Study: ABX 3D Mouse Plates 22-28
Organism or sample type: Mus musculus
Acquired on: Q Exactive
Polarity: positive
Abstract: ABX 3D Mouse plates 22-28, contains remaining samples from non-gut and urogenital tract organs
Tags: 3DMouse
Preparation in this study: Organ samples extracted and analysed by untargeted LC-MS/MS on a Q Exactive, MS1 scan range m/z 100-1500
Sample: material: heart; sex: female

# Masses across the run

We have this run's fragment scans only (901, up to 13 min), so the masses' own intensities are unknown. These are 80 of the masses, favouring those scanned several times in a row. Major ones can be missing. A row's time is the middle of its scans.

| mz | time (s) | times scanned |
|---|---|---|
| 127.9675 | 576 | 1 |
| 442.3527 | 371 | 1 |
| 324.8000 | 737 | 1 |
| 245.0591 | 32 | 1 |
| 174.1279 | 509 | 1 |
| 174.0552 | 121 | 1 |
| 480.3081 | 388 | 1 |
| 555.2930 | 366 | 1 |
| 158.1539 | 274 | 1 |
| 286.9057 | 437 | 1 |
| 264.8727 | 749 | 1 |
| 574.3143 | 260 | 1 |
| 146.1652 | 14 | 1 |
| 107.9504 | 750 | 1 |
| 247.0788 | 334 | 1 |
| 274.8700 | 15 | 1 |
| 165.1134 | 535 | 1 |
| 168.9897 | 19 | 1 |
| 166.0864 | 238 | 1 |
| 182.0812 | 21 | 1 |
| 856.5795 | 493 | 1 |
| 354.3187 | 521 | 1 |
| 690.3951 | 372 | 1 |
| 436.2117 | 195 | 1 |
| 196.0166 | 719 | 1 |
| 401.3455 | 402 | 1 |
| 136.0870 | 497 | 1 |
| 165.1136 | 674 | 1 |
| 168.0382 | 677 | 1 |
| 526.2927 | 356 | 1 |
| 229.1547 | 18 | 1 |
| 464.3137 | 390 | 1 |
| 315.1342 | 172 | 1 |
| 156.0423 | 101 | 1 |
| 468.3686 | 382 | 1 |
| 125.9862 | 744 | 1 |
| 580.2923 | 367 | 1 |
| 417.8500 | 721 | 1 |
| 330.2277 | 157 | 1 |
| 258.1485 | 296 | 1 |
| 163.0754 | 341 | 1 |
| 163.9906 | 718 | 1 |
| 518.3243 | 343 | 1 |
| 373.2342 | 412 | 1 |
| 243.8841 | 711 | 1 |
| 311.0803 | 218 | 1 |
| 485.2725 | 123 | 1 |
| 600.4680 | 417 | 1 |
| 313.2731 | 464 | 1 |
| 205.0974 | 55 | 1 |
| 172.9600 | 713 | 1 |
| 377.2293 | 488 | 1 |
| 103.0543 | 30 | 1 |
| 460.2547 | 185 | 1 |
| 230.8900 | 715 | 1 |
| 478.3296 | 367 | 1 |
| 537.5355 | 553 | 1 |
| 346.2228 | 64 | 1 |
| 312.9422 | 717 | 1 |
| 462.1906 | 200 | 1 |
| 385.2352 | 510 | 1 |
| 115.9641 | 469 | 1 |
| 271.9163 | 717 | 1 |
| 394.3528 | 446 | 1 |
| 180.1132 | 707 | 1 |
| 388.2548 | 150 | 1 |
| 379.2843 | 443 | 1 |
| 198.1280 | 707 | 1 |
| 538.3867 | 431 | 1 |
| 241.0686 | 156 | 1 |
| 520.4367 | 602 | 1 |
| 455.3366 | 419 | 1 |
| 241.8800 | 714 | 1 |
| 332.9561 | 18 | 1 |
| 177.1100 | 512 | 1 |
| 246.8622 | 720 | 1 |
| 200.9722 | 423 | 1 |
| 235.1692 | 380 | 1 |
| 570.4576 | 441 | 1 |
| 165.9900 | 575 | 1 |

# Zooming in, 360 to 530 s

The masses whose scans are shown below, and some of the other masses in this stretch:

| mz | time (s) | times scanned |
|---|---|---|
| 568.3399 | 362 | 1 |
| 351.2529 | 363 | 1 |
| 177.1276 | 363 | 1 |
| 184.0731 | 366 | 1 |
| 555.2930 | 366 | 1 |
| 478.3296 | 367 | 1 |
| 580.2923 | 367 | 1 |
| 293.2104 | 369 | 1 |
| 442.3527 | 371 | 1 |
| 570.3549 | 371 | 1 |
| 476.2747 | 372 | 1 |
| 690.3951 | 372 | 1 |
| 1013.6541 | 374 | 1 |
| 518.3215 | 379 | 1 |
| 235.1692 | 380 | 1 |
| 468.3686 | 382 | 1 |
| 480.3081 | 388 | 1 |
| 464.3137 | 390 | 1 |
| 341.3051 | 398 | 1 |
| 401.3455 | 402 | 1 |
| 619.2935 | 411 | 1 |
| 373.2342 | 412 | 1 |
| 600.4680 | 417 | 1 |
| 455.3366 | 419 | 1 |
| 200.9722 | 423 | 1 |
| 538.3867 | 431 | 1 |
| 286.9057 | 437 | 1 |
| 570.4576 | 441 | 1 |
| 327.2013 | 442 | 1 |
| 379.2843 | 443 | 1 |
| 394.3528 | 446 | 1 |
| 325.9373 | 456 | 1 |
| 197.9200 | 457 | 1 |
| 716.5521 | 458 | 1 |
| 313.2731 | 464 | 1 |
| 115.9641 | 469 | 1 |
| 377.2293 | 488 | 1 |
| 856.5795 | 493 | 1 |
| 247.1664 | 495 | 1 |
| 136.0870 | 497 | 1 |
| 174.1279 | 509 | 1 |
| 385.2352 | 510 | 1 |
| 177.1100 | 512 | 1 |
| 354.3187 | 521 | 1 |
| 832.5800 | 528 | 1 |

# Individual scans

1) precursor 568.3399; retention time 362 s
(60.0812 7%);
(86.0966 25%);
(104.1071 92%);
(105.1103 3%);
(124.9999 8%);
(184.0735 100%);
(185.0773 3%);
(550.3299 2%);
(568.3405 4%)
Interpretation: [M+H]+ of LPC 22:6, C30H50NO7P (rule-based lipid annotation). Double-bond position and branching are not determined.
Annotated peaks: 568.3405 C30H51NO7P+ (precursor); 184.0735 C5H15NO4P+; 124.9999 C2H6O4P+; 104.1071 C5H14NO+; 86.0966 C5H12N+; 60.0812 C3H10N+

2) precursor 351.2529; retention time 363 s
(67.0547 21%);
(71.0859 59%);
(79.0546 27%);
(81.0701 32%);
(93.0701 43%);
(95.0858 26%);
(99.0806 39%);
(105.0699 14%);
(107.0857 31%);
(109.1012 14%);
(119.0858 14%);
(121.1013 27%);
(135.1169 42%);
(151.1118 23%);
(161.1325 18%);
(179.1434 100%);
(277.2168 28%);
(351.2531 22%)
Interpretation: The ion is C21H35O4+. (p = 1.00).
Annotated peaks: 351.2531 C21H35O4+ (precursor); 277.2168 C18H29O2+ (loss of C3H6O2); 179.1434 C12H19O+; 161.1325 C12H17+; 151.1118 C10H15O+; 135.1169 C10H15+; 121.1013 C9H13+; 119.0858 C9H11+; 109.1012 C8H13+; 107.0857 C8H11+; 105.0699 C8H9+; 99.0806 C6H11O+; 95.0858 C7H11+; 93.0701 C7H9+; 81.0701 C6H9+; 79.0546 C6H7+; 71.0859 C5H11+; 67.0547 C5H7+

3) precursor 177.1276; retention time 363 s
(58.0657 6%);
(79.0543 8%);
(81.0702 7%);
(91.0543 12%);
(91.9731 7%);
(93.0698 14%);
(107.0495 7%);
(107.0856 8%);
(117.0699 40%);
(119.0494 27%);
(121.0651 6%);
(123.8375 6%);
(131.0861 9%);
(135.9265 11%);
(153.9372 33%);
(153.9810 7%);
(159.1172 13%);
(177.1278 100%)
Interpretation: The ion is C12H17O+. (p = 1.00).
Annotated peaks: 177.1278 C12H17O+ (precursor); 159.1172 C12H15+ (loss of H2O); 131.0861 C10H11+ (loss of C2H6O); 121.0651 C8H9O+ (loss of C4H8); 119.0494 C8H7O+ (loss of C4H10); 117.0699 C9H9+ (loss of C3H8O); 107.0856 C8H11+ (loss of C4H6O); 107.0495 C7H7O+ (loss of C5H10); 93.0698 C7H9+ (loss of C5H8O); 91.0543 C7H7+ (loss of C5H10O); 81.0702 C6H9+ (loss of C6H8O); 79.0543 C6H7+ (loss of C6H10O)

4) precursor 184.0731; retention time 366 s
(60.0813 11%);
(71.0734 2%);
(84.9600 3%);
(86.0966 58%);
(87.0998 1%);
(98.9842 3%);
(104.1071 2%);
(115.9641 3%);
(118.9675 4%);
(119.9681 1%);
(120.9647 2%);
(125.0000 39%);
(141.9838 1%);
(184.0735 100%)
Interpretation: The ion is C5H15NO4P+. (p = 1.00).
Annotated peaks: 184.0735 C5H15NO4P+ (precursor); 125.0000 C2H6O4P+ (loss of C3H9N); 98.9842 H4O4P+ (loss of C5H11N); 86.0966 C5H12N+ (loss of H3PO4); 60.0813 C3H10N+

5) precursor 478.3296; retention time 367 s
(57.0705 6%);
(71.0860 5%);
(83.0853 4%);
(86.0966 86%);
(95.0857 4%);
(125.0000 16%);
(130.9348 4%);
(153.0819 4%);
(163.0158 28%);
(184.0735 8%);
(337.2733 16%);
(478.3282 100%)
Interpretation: The ion is C24H49NO6P+. (p = 1.00). Likely class: Glycerophospholipids.
Annotated peaks: 478.3282 C24H49NO6P+ (precursor); 337.2733 C21H37O3+; 184.0735 C5H15NO4P+; 163.0158 C5H8O4P+; 125.0000 C2H6O4P+; 95.0857 C7H11+; 86.0966 C5H12N+; 83.0853 C6H11+; 71.0860 C5H11+; 57.0705 C4H9+

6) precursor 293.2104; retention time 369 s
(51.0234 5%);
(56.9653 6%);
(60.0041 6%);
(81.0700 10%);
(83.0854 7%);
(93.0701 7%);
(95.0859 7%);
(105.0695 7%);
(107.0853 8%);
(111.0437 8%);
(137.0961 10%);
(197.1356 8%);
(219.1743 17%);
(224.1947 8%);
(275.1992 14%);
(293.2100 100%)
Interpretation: Best ion formula, uncertain: C18H29O3+. (p = 0.72).
Annotated peaks: 293.2100 C18H29O3+ (precursor); 219.1743 C15H23O+ (loss of C3H6O2); 137.0961 C9H13O+; 111.0437 C6H7O2+; 107.0853 C8H11+; 105.0695 C8H9+; 95.0859 C7H11+; 93.0701 C7H9+; 83.0854 C6H11+; 81.0700 C6H9+; 51.0234 C4H3+

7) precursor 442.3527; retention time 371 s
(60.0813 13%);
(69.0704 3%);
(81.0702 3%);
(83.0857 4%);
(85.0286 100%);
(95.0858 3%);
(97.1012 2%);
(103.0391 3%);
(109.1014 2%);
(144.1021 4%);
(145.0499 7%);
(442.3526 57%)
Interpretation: Level 3: CAR 18:1;O | C25H47NO5 | [M+H]+. Only the carbons, unsaturation and extra oxygens of the chain are known.
Annotated peaks: 442.3526 C25H48NO5+ (precursor); 145.0499 C6H9O4+; 144.1021 C7H14NO2+; 85.0286 C4H5O2+; 60.0813 C3H10N+

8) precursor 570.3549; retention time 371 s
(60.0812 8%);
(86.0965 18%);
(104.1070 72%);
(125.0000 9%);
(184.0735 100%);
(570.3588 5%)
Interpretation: lysophosphatidylcholine; LPC 22:5; C30H52NO7P; [M+H]+. Double-bond position and branching are not determined.
Annotated peaks: 570.3588 C30H53NO7P+ (precursor); 184.0735 C5H15NO4P+; 125.0000 C2H6O4P+; 104.1070 C5H14NO+; 86.0965 C5H12N+; 60.0812 C3H10N+

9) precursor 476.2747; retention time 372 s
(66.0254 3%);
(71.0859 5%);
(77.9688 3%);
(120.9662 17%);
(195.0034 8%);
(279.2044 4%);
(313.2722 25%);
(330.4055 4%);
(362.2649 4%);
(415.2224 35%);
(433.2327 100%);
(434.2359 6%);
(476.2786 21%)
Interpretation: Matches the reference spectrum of LPE 16:0: C21H44NO7P, ion [M+Na]+. Branching and the place of the chain on the backbone are not determined.
Annotated peaks: 476.2786 C21H44NNaO7P+ (precursor); 433.2327 C19H39NaO7P+ (loss of C2H5N); 415.2224 C19H37NaO6P+ (loss of C2H7NO); 195.0034 C3H9NaO6P+

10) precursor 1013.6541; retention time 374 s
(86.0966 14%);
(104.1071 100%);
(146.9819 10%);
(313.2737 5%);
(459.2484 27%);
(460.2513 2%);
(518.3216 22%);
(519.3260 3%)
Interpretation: The ion is C48H100N2NaO14P2+. (p = 0.99). Likely class: Glycerophospholipids.
Annotated peaks: 518.3216 C24H50NNaO7P+; 146.9819 C2H5NaO4P+; 104.1071 C5H14NO+; 86.0966 C5H12N+

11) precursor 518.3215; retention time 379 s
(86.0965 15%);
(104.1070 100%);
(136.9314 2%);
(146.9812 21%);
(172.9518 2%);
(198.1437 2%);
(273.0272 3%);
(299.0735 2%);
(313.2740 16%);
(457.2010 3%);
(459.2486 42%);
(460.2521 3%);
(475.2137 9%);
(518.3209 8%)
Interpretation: [M+Na]+ of LPC 16:0, C24H50NO7P; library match, given at the level the spectrum supports. Class: lysophosphatidylcholine.
Annotated peaks: 518.3209 C24H50NNaO7P+ (precursor); 459.2486 C21H41NaO7P+ (loss of C3H9N); 313.2740 C19H37O3+; 146.9812 C2H5NaO4P+; 104.1070 C5H14NO+; 86.0965 C5H12N+

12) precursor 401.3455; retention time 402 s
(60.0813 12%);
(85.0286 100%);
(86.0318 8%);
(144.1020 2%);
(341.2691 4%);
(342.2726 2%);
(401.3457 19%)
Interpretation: The ion is C23H46NO4+. (p = 0.95) Likely class: Fatty Acyls. The selected precursor is its M+1 isotope peak.

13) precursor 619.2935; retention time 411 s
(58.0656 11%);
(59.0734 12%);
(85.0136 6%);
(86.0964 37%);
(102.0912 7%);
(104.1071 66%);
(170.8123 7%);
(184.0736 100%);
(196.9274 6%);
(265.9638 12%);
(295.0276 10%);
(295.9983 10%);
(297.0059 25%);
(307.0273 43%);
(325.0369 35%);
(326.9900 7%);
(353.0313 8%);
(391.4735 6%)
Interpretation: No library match. Formula: undetermined. Small ions: 104.1071 C5H14NO+, 102.0912 C5H12NO+, 86.0964 C5H12N+, 58.0656 C3H8N+.

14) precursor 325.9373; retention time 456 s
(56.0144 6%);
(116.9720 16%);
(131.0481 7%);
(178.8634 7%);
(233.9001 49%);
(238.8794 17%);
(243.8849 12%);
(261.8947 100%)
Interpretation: Likely inorganic or metal-containing ion. (p = 0.80)

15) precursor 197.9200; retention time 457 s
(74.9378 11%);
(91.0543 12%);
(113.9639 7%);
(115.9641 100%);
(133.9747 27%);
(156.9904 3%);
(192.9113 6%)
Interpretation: Likely inorganic or metal-containing ion. (p = 0.65)

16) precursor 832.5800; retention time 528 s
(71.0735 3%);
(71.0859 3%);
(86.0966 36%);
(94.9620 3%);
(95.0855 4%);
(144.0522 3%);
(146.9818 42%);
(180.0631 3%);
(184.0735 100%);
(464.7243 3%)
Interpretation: Best ion formula, uncertain: C46H84NNaO8P+. (p = 0.81). Likely class: Glycerophospholipids.
Annotated peaks: 146.9818 C2H5NaO4P+; 95.0855 C7H11+; 86.0966 C5H12N+

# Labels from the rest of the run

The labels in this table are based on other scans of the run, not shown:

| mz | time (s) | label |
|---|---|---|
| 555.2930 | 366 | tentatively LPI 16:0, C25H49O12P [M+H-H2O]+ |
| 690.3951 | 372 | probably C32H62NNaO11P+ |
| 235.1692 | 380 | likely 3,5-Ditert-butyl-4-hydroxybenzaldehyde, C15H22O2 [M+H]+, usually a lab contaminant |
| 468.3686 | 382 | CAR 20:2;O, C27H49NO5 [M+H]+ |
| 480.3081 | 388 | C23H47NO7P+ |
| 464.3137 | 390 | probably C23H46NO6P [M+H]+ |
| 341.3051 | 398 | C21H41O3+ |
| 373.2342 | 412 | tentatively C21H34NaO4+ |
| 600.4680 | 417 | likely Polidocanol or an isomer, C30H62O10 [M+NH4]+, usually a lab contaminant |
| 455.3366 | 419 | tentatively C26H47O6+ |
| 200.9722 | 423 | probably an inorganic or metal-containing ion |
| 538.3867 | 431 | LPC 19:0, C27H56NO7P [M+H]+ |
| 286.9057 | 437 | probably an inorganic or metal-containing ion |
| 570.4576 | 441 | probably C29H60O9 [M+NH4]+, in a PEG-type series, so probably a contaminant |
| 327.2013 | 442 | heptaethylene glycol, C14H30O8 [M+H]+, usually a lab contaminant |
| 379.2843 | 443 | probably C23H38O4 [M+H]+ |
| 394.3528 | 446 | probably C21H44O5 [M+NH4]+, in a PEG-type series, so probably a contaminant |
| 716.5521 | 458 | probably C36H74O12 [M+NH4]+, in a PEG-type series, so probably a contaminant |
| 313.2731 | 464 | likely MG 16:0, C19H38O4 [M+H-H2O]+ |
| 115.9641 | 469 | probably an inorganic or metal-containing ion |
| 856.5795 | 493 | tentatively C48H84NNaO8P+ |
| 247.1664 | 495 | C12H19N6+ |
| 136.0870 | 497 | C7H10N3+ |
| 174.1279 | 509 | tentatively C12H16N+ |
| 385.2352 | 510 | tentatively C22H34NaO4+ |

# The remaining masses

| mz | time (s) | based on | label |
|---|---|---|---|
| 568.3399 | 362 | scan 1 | LPC 22:6, C30H50NO7P [M+H]+ |
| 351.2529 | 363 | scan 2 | C21H35O4+ |
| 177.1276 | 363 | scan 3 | C12H17O+ |
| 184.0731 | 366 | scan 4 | C5H15NO4P+ |
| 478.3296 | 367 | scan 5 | C24H49NO6P+ |
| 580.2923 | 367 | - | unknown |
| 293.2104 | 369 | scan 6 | tentatively C18H29O3+ |
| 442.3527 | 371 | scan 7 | CAR 18:1;O, C25H47NO5 [M+H]+ |
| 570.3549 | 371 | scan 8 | LPC 22:5, C30H52NO7P [M+H]+ |
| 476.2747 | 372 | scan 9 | putatively LPE 16:0, C21H44NO7P [M+Na]+ |
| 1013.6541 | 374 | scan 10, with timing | probably [2M+Na]+ of the molecule that gives 518.3215 (putatively LPC 16:0) |
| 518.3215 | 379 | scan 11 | putatively LPC 16:0, C24H50NO7P [M+Na]+ |
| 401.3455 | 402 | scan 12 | perhaps an isotope peak of C23H46NO4+ |
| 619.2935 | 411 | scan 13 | unknown |
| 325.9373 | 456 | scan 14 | probably an inorganic or metal-containing ion |
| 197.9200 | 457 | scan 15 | probably an inorganic or metal-containing ion |
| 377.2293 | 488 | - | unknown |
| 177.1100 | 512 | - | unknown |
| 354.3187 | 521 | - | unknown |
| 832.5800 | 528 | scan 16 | tentatively C46H84NNaO8P+ |

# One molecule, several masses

- At 379 s, 2 masses probably come from one molecule, putatively LPC 16:0 (C24H50NO7P): 518.3215 [M+Na]+ and 1013.6541 [2M+Na]+.